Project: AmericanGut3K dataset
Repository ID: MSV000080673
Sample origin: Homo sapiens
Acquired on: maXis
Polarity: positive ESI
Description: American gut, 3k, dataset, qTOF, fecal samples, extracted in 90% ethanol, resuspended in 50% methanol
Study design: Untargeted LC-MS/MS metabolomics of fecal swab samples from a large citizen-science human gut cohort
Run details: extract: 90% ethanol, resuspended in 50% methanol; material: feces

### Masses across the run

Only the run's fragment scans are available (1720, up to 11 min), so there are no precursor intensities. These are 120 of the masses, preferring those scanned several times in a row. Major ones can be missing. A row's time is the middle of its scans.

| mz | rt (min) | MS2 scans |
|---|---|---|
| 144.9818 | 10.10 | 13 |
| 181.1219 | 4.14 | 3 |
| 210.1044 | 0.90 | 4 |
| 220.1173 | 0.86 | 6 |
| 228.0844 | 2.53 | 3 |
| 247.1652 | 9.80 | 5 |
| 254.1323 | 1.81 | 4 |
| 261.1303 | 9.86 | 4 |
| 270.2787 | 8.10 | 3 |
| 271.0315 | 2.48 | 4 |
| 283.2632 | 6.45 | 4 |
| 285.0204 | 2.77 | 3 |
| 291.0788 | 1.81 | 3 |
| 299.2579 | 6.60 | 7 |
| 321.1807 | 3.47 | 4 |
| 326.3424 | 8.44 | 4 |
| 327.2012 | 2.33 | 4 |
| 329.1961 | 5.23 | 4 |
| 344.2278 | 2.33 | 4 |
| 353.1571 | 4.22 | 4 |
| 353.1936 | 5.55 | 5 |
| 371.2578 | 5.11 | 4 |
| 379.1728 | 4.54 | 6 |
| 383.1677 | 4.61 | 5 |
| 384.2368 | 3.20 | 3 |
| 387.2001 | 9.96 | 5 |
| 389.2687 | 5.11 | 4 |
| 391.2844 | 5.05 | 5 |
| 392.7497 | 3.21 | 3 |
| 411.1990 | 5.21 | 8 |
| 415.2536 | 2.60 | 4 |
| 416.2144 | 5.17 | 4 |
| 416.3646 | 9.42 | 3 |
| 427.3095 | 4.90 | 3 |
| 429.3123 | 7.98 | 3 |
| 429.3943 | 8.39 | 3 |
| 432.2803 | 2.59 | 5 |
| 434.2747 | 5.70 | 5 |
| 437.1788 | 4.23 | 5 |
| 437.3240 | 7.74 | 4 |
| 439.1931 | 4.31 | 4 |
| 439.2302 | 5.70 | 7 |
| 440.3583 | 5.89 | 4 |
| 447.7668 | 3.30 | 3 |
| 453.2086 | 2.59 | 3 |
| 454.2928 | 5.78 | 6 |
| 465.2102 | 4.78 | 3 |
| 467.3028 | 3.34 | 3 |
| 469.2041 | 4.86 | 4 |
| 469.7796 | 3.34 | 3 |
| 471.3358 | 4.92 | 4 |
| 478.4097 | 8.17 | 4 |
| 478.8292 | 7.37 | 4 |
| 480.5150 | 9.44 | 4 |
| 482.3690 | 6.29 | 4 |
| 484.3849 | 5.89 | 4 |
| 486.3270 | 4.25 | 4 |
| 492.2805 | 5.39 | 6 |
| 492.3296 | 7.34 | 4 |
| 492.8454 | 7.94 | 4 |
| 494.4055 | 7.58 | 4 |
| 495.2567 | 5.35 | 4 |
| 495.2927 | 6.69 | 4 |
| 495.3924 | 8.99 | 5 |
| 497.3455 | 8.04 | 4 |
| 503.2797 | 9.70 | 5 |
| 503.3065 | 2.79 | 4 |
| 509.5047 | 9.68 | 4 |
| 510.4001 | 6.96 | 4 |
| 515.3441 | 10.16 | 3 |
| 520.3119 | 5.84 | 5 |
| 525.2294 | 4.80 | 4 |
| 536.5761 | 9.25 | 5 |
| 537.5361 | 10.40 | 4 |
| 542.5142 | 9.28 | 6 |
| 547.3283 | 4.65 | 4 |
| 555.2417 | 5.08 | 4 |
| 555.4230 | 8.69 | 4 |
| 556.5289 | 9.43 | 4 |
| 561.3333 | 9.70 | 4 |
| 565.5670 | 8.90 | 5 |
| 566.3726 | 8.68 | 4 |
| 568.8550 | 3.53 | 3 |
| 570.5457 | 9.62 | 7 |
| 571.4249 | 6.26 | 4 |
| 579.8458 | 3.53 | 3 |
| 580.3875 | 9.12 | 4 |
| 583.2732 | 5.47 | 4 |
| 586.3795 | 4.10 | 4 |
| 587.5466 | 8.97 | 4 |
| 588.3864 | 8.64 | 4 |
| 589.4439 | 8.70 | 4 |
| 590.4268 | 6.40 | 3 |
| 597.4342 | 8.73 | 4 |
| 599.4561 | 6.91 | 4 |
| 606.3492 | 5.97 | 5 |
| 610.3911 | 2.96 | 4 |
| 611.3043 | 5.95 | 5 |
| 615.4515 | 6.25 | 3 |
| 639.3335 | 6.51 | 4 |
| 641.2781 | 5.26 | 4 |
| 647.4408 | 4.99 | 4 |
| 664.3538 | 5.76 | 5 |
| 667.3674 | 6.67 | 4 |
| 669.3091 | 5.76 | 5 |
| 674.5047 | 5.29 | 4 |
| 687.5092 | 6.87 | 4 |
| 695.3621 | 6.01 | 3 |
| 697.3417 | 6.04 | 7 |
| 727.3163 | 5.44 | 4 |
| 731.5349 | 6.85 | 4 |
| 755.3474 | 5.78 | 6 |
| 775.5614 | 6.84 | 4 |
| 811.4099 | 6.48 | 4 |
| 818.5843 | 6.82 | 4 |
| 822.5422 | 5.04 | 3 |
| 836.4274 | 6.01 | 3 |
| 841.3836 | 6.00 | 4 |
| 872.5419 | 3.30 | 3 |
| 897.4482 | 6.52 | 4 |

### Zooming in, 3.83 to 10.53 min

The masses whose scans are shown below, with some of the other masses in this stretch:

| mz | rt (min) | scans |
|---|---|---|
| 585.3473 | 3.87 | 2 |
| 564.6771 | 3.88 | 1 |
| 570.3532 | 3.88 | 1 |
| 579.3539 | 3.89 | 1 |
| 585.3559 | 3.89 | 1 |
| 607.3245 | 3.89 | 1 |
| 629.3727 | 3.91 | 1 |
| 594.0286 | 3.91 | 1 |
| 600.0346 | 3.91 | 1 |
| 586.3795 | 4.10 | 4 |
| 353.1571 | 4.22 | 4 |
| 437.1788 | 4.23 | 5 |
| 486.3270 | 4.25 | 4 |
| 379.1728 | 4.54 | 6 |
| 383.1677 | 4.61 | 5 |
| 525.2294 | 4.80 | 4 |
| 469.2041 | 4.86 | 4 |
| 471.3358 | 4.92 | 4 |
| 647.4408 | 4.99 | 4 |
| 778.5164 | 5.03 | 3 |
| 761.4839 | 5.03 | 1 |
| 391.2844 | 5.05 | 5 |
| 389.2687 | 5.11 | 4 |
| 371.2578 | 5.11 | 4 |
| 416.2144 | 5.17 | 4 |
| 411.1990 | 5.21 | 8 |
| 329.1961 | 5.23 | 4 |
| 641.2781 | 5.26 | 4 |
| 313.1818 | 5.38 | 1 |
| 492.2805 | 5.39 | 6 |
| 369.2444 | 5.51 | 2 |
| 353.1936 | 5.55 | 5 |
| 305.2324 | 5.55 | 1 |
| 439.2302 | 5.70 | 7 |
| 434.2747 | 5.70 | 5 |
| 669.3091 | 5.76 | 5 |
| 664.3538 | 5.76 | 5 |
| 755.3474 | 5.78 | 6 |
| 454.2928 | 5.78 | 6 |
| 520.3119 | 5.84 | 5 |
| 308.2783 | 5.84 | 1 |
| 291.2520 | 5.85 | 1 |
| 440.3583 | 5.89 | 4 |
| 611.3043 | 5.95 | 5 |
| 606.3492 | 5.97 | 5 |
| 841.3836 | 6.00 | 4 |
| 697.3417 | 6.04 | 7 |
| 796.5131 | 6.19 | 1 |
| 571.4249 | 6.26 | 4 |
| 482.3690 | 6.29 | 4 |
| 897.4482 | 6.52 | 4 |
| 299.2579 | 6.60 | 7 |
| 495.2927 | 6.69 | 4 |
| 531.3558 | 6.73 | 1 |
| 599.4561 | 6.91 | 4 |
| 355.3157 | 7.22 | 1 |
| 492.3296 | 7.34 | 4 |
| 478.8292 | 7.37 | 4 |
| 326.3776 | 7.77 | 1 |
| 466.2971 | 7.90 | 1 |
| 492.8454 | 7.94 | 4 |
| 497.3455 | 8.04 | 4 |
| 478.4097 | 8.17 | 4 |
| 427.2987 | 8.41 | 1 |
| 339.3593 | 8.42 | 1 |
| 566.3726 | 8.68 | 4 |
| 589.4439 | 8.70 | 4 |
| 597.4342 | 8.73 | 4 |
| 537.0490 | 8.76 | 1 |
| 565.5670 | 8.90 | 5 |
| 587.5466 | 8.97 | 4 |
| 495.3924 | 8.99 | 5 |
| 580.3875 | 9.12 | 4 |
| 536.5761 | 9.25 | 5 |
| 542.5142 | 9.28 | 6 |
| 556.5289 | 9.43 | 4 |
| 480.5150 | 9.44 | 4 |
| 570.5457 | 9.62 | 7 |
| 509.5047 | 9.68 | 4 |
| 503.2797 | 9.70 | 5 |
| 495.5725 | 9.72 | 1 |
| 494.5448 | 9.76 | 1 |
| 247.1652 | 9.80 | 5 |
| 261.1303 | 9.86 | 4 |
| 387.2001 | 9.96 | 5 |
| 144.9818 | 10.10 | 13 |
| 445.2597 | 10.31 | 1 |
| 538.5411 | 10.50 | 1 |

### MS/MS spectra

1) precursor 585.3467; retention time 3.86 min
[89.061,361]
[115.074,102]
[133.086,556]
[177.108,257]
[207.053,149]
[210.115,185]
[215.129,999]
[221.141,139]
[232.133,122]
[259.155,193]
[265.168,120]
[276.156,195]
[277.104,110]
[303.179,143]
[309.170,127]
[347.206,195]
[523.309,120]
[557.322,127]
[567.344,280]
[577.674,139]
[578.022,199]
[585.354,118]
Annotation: Ion C27H53O13+, likely [M+H]+ of C27H52O13; structure open. This scan alone may not settle the call.
Peaks: m/z 523.309 C25H47O11+ (loss of C2H6O2); m/z 347.206 C17H31O7+; m/z 309.170 C17H25O5+; m/z 303.179 C15H27O6+; m/z 259.155 C13H23O5+; m/z 215.129 C11H19O4+; m/z 133.086 C6H13O3+; m/z 115.074 C6H11O2+
Possible structures for C27H52O13 [M+H]+ (probability): C#CCOCCOCCOCCOCCOCCOCCOCCOCCOCCOCCOCCOCCO (0.31); not listed (0.69)

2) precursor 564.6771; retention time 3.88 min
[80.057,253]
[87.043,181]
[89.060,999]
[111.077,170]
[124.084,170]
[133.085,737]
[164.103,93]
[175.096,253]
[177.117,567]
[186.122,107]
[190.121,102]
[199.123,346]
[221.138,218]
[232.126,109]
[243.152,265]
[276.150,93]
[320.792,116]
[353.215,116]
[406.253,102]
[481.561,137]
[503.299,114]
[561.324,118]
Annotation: Small ions: 89.060 C4H9O2+, 87.043 C4H7O2+. Often a marker: 89.060 (polyethylene glycol unit); isomers are possible. No confident formula. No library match.

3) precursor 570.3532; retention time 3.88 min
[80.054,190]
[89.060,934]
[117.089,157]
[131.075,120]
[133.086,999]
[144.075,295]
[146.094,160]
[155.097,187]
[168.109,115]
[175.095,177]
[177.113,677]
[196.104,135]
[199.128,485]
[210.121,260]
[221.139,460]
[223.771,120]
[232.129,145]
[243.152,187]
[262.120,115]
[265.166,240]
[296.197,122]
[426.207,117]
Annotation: Small ions: 133.086 C6H13O3+, 89.060 C4H9O2+. Often a marker: 133.086 (polyethylene glycol unit), 89.060 (polyethylene glycol unit); isomers are possible. No confident formula. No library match.

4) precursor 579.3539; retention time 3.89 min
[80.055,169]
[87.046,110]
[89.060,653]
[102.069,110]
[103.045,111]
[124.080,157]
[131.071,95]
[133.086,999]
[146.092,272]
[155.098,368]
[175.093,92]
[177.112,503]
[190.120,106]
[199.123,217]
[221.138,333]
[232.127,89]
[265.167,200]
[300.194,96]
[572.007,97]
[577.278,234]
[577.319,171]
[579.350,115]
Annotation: Ion formula probably C32H51O9+. This scan alone may not settle the call.

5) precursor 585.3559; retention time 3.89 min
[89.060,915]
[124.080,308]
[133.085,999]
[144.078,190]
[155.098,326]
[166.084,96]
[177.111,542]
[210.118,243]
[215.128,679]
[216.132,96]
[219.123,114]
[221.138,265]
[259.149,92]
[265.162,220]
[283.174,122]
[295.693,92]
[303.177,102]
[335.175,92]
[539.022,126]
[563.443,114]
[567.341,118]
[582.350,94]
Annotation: Small ions: 89.060 C4H9O2+. Often a marker: 89.060 (polyethylene glycol unit); isomers are possible. No confident formula. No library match.

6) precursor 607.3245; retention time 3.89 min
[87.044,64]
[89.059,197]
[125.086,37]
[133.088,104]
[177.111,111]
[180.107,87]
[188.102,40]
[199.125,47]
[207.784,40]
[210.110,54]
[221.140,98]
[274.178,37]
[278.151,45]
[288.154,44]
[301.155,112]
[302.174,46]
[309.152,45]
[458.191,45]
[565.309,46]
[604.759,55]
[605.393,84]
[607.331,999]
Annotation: Elutes with scan 1, and together they fit one molecule, C27H52O13, as [M+H]+ there and [M+Na]+ here. Without that clue: Small ions: 89.059 C4H9O2+, 87.044 C4H7O2+. Often a marker: 89.059 (polyethylene glycol unit); isomers are possible. No confident formula. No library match.

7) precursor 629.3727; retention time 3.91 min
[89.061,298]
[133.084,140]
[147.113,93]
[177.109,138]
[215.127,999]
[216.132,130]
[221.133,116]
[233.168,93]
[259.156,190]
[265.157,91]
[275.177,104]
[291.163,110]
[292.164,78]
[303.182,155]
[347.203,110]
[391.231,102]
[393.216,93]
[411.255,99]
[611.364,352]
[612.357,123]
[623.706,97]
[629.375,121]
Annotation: Ion C29H57O14+, likely [M+H]+ of C29H56O14; structure open. This scan alone may not settle the call.
Peaks: m/z 629.375 C29H57O14+ precursor; m/z 611.364 C29H55O13+ (loss of H2O); m/z 411.255 C19H39O9+; m/z 391.231 C19H35O8+; m/z 265.157 C19H21O+; m/z 221.133 C17H17+; m/z 215.127 C11H19O4+
Possible structures for C29H56O14 [M+H]+ (probability): C#CCOCCOCCOCCOCCOCCOCCOCCOCCOCCOCCOCCOCCOCCO (0.35); not listed (0.65)

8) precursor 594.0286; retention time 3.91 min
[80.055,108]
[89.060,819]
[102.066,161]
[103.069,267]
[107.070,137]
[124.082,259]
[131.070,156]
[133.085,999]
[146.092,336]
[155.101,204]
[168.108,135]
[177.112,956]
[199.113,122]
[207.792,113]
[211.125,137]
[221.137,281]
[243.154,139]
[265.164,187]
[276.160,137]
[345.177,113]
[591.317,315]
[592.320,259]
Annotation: Small ions: 107.070 C4H11O3+, 102.066 C3H8N3O+, 89.060 C4H9O2+. Often a marker: 89.060 (polyethylene glycol unit); isomers are possible. No confident formula. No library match.

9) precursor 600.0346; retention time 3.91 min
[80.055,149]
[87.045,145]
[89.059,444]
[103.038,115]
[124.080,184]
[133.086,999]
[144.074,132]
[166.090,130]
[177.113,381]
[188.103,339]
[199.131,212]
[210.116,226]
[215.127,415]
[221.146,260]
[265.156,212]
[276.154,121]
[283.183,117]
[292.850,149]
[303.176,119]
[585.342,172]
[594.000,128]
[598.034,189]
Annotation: Small ions: 103.038 C4H7O3+, 89.059 C4H9O2+. Often a marker: 89.059 (polyethylene glycol unit); isomers are possible. No confident formula. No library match.

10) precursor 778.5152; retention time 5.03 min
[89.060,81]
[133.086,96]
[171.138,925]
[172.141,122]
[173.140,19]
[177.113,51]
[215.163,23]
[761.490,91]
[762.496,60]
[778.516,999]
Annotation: [M+NH4]+ of C36H72O16, probably CCCCCCCC(=O)OCCOCCOCCOCCOCCOCCOCCOCCOCCOCCOCCOCCOCCOCCO.
Peaks: m/z 778.516 C36H76NO16+ precursor; m/z 761.490 C36H73O16+ (loss of NH3); m/z 171.138 C10H19O2+; m/z 133.086 C6H13O3+; m/z 89.060 C4H9O2+
Possible structures for C36H72O16 [M+NH4]+ (probability): CCCCCCCC(=O)OCCOCCOCCOCCOCCOCCOCCOCCOCCOCCOCCOCCOCCOCCO (0.72); CCCCC(CC)C(=O)OCCOCCOCCOCCOCCOCCOCCOCCOCCOCCOCCOCCOCCOCCO (0.04); not listed (0.24)

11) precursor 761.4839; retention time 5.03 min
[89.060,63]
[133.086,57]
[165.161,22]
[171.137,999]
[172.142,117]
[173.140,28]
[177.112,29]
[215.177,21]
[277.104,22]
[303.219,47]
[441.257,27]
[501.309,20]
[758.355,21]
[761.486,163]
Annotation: Appears at about the same time as scan 10, and together they fit one molecule, C36H72O16, as [M+NH4]+ there and [M+H]+ here. So this ion is probably C36H73O16+.
Peaks: m/z 761.486 C36H73O16+ precursor; m/z 171.137 C10H19O2+; m/z 133.086 C6H13O3+; m/z 89.060 C4H9O2+
Possible structures for C36H72O16 [M+H]+ (probability): CCCCC(CC)C(=O)OCCOCCOCCOCCOCCOCCOCCOCCOCCOCCOCCOCCOCCOCCO (0.11); CCCCCCCC(=O)OCCOCCOCCOCCOCCOCCOCCOCCOCCOCCOCCOCCOCCOCCO (0.05); not listed (0.84)

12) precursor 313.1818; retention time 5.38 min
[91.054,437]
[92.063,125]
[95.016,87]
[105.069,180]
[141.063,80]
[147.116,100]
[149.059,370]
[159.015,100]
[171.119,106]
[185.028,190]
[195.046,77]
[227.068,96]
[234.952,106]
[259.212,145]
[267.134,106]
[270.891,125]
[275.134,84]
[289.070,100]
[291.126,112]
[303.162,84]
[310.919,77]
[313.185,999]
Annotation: Small ions: 147.116 C11H15+, 105.069 C8H9+, 91.054 C7H7+. Often a marker: 91.054 (benzyl or tropylium); isomers are possible. No confident formula. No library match.

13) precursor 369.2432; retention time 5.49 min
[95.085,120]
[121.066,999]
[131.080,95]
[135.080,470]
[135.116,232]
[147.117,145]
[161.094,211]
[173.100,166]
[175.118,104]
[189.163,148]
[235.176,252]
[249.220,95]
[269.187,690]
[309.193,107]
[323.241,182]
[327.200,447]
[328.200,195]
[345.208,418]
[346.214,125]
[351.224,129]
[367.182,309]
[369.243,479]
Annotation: Ion formula probably C24H33O3+.

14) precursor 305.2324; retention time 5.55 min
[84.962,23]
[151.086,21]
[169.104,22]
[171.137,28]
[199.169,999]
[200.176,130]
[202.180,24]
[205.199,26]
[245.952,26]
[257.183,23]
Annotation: Ion C16H33O5+, likely [M+H]+ of C16H32O5; structure open. This scan alone may not settle the call.
Peaks: m/z 199.169 C12H23O2+
Possible structures for C16H32O5 [M+H]+ (probability): 2-[2-(2-hydroxyethoxy)ethoxy]ethyl decanoate, CCCCCCCCCC(=O)OCCOCCOCCO (0.46); not listed (0.54)

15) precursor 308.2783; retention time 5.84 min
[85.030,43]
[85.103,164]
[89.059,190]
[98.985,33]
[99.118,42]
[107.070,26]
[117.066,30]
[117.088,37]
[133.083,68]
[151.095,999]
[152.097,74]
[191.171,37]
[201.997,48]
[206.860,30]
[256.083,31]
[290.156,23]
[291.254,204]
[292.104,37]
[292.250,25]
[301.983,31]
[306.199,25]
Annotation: Ion formula probably C16H38NO4+. This ion alone may not settle the call.
Peaks: m/z 291.254 C16H35O4+ (loss of NH3); m/z 151.095 C6H15O4+

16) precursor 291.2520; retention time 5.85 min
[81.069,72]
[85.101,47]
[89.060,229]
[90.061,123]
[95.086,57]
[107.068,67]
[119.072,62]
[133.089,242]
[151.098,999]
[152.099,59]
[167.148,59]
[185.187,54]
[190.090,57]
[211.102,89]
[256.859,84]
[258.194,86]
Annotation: The ion is C16H35O4+. This scan alone may not settle the call.

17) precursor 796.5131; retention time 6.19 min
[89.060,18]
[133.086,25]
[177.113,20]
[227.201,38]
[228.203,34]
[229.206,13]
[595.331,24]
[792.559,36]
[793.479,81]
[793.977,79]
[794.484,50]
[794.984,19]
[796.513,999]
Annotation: Small ions: 133.086 C6H13O3+, 89.060 C4H9O2+. Often a marker: 133.086 (polyethylene glycol unit), 89.060 (polyethylene glycol unit); isomers are possible. No confident formula. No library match.

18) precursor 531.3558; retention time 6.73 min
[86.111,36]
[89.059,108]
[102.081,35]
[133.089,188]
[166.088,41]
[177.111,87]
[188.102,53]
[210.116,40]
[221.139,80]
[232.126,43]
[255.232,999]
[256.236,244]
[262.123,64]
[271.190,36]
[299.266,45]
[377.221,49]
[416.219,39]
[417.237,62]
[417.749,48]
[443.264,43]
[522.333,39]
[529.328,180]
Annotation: Ion C28H51O9+, likely [M+H]+ of C28H50O9; structure open. This scan alone may not settle the call.
Peaks: m/z 443.264 C23H39O8+ (loss of C5H12O); m/z 255.232 C16H31O2+; m/z 177.111 C8H17O4+; m/z 89.059 C4H9O2+
Possible structures for C28H50O9 [M+H]+ (probability): CCCCCCC=CCC(CC(=O)OC(CCCCCCC)CC(=O)O)OC1OC(C)C(O)C(O)C1O (0.23); CCCCCCC=CCC(CC(=O)O)OC(=O)CC(CCCCCCC)OC1OC(C)C(O)C(O)C1O (in silico) (0.04); not listed (0.73)

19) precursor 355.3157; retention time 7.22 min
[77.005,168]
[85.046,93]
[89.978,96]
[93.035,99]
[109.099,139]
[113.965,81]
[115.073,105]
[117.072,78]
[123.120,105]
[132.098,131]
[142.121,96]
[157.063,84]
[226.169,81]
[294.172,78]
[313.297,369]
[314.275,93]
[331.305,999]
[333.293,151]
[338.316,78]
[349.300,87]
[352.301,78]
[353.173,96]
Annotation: No confident formula. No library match.

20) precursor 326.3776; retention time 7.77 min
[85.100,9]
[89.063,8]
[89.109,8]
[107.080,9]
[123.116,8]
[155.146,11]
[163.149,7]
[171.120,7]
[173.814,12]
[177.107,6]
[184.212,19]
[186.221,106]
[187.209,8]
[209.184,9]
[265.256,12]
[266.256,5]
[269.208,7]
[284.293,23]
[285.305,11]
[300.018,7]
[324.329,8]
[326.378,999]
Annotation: [M]+ of C22H48N; a weak lead is Didecyl-dimethylammonium, CCCCCCCCCC[N+](C)(C)CCCCCCCCCC or something close to it.
Peaks: m/z 326.378 C22H48N+ precursor; m/z 186.221 C12H28N+; m/z 85.100 C6H13+
Possible structures for C22H48N [M]+ (probability): Didecyl-dimethylammonium, CCCCCCCCCC[N+](C)(C)CCCCCCCCCC (0.43); not listed (0.57)

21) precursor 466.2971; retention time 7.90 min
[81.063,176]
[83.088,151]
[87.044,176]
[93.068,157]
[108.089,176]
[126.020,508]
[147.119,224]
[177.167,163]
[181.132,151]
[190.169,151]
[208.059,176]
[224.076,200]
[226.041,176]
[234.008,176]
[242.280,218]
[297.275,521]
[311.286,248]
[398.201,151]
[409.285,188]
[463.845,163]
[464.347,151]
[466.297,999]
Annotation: Ion formula probably C26H44NO4S+. This scan alone may not settle the call.

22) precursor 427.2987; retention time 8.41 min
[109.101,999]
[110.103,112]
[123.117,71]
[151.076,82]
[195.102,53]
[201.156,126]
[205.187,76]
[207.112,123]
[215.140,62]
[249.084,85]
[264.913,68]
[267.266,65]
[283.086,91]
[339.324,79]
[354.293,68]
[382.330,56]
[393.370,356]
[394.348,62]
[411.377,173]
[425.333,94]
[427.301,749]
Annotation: Small ions: 123.117 C9H15+, 109.101 C8H13+. No confident formula. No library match.

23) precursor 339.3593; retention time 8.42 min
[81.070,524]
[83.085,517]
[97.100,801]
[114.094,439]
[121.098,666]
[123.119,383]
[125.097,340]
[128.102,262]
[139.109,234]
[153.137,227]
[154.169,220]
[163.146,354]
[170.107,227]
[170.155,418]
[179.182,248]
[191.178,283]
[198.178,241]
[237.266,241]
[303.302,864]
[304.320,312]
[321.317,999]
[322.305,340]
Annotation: Small ions: 83.085 C6H11+, 81.070 C6H9+. No confident formula. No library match.

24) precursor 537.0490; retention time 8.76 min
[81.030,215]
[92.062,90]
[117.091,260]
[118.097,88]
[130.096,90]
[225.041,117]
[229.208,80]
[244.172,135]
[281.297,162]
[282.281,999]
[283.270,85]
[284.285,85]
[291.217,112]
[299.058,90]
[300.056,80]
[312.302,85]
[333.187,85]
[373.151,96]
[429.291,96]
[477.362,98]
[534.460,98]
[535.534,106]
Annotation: Small ions: 130.096 C5H12N3O+. No confident formula. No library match.

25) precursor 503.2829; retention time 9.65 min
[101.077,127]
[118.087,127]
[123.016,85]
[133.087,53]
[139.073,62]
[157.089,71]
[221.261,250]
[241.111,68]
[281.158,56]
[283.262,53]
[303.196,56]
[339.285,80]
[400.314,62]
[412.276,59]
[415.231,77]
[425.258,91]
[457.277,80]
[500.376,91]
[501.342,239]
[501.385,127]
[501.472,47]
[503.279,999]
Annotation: Losses from the precursor: CH2O2 to 457.277. Small ions: 118.087 C5H12NO2+. No confident formula. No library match.

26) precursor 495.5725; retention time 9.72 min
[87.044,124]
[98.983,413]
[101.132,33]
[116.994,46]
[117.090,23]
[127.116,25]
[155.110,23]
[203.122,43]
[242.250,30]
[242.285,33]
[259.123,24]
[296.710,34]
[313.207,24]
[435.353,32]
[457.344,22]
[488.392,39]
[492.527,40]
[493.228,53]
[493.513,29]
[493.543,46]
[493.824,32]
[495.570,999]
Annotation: Small ions: 101.132 C7H17+, 87.044 C4H7O2+. No confident formula. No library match.

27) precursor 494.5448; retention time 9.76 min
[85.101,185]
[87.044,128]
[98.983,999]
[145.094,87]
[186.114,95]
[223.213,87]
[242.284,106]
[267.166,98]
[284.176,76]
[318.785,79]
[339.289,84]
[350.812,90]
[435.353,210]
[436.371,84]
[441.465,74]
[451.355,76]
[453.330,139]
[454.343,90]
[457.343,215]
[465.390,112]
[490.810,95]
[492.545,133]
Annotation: Small ions: 87.044 C4H7O2+, 85.101 C6H13+. No confident formula. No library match.

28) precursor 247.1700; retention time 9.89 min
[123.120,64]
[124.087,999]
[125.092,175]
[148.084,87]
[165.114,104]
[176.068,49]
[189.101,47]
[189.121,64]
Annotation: Ion formula probably C16H23O2+. This scan alone may not settle the call. Much of the strong signal is not assigned to this ion.

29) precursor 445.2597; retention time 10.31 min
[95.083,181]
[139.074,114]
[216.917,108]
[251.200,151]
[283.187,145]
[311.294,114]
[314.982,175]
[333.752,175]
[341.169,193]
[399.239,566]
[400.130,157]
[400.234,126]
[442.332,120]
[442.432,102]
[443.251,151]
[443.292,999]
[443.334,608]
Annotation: Ion formula probably C27H33N4O2+. This scan alone may not settle the call.

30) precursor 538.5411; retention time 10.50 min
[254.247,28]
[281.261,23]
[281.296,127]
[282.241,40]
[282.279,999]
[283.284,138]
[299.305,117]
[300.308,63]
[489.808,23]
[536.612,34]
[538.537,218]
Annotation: Ion C34H69N2O2+, likely [M+H]+ of C34H68N2O2; structure open. The selected precursor is its M+1 isotope peak.

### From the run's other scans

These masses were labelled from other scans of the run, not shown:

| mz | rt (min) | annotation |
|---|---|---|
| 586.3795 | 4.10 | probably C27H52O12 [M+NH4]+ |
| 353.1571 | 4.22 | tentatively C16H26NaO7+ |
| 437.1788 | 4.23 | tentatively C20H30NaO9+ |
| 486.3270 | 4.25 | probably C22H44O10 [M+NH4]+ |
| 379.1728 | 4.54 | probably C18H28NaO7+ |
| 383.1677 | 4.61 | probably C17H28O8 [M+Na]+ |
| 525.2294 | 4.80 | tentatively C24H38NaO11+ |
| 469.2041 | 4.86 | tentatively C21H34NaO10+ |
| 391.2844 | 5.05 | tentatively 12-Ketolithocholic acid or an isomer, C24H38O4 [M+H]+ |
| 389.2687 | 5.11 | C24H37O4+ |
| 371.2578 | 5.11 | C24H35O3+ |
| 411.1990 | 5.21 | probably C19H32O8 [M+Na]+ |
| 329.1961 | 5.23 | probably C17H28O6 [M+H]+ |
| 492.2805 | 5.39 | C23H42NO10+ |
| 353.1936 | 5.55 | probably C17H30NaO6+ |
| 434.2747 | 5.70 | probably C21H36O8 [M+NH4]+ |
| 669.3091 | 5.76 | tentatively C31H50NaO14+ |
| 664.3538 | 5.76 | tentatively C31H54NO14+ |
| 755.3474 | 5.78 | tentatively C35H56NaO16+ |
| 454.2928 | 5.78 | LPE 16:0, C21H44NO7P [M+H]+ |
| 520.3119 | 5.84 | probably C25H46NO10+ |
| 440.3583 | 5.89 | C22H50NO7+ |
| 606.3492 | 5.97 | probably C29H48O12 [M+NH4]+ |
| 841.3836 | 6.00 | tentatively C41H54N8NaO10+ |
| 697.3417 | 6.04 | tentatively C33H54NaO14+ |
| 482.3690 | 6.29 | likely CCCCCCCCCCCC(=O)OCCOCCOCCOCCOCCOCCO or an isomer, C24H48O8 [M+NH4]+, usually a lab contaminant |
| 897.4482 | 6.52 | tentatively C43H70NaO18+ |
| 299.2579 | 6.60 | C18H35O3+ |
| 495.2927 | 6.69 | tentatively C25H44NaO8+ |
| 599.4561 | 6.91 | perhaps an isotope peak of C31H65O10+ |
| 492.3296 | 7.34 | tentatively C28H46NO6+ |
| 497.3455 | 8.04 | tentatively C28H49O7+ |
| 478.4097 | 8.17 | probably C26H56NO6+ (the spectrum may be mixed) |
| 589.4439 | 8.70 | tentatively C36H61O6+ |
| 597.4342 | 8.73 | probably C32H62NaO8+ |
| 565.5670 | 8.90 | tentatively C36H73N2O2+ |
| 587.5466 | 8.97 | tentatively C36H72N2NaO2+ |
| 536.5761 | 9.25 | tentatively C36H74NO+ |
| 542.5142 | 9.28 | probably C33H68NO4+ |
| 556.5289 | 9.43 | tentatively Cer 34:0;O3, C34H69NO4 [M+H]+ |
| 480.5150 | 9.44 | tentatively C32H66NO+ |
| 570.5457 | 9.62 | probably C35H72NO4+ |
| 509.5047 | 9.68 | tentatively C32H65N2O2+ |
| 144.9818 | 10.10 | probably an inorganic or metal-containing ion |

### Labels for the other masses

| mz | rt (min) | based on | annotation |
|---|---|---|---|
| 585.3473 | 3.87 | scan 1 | probably C27H52O13 [M+H]+, in a PEG-type series, so probably a contaminant |
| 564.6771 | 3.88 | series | likely an ethoxylated polymer, one of a series 44.026 Da apart in neutral mass |
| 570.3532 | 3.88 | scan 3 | unassigned |
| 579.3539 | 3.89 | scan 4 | tentatively C32H51O9+, in a PEG-type series, so probably a contaminant |
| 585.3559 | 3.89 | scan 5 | unassigned |
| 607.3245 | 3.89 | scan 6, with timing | probably [M+Na]+ of the molecule that gives 585.3473 (C27H52O13), in a PEG-type series, so probably a contaminant |
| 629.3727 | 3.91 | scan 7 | probably C29H56O14 [M+H]+, in a PEG-type series, so probably a contaminant |
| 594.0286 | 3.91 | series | likely an ethoxylated polymer, one of a series 44.026 Da apart in neutral mass |
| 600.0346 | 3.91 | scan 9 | unassigned |
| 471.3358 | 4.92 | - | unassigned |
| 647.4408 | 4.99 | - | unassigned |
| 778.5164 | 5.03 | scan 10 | likely CCCCCCCC(=O)OCCOCCOCCOCCOCCOCCOCCOCCOCCOCCOCCOCCOCCOCCO, C36H72O16 [M+NH4]+, usually a lab contaminant |
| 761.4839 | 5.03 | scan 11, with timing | probably [M+H]+ of the molecule that gives 778.5164 (C36H72O16), usually a lab contaminant |
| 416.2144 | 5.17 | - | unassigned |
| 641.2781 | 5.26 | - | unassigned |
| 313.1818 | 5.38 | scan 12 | unassigned |
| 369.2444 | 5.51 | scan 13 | tentatively C24H33O3+ |
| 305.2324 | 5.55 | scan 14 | probably C16H32O5 [M+H]+ |
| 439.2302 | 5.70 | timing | probably [M+Na]+ of the molecule that gives 434.2747 (C21H36O8) |
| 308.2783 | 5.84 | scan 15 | tentatively C16H38NO4+ |
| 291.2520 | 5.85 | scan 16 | probably C16H35O4+ |
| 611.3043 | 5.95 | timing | probably [M+Na]+ of the molecule that gives 606.3492 (C29H48O12) |
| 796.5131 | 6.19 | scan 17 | unassigned |
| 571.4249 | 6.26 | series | likely an ethoxylated polymer, one of a series 44.026 Da apart in neutral mass |
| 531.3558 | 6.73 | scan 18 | probably C28H50O9 [M+H]+ |
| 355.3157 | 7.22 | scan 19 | unassigned |
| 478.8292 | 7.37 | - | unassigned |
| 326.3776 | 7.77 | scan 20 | tentatively Didecyl-dimethylammonium or an isomer, C22H48N [M]+, usually a lab contaminant |
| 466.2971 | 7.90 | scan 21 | tentatively C26H44NO4S+ |
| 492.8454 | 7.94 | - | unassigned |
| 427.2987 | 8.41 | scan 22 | unassigned |
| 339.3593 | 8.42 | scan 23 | unassigned |
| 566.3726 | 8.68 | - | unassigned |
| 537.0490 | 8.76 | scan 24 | unassigned |
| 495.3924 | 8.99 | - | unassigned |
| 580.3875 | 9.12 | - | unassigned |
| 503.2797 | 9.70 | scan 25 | unassigned |
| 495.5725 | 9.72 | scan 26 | unassigned |
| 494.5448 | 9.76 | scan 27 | unassigned |
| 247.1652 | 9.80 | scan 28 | tentatively C16H23O2+ (the spectrum may be mixed) |
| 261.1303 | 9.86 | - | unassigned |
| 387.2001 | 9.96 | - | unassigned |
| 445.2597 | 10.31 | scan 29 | tentatively C27H33N4O2+ |
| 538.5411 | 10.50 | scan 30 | perhaps an isotope peak of C34H69N2O2+ |

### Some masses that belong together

- At 3.87 min, 2 masses probably come from one molecule, C27H52O13, in a PEG-type series, so probably a contaminant: 585.3473 [M+H]+ and 607.3245 [M+Na]+.
- At 5.03 min, 2 masses probably come from one molecule, likely CCCCCCCC(=O)OCCOCCOCCOCCOCCOCCOCCOCCOCCOCCOCCOCCOCCOCCO (C36H72O16), usually a lab contaminant: 778.5164 [M+NH4]+ and 761.4839 [M+H]+.
- At 5.70 min, 2 masses probably come from one molecule, C21H36O8: 434.2747 [M+NH4]+ and 439.2302 [M+Na]+.
- At 5.97 min, 2 masses probably come from one molecule, C29H48O12: 606.3492 [M+NH4]+ and 611.3043 [M+Na]+.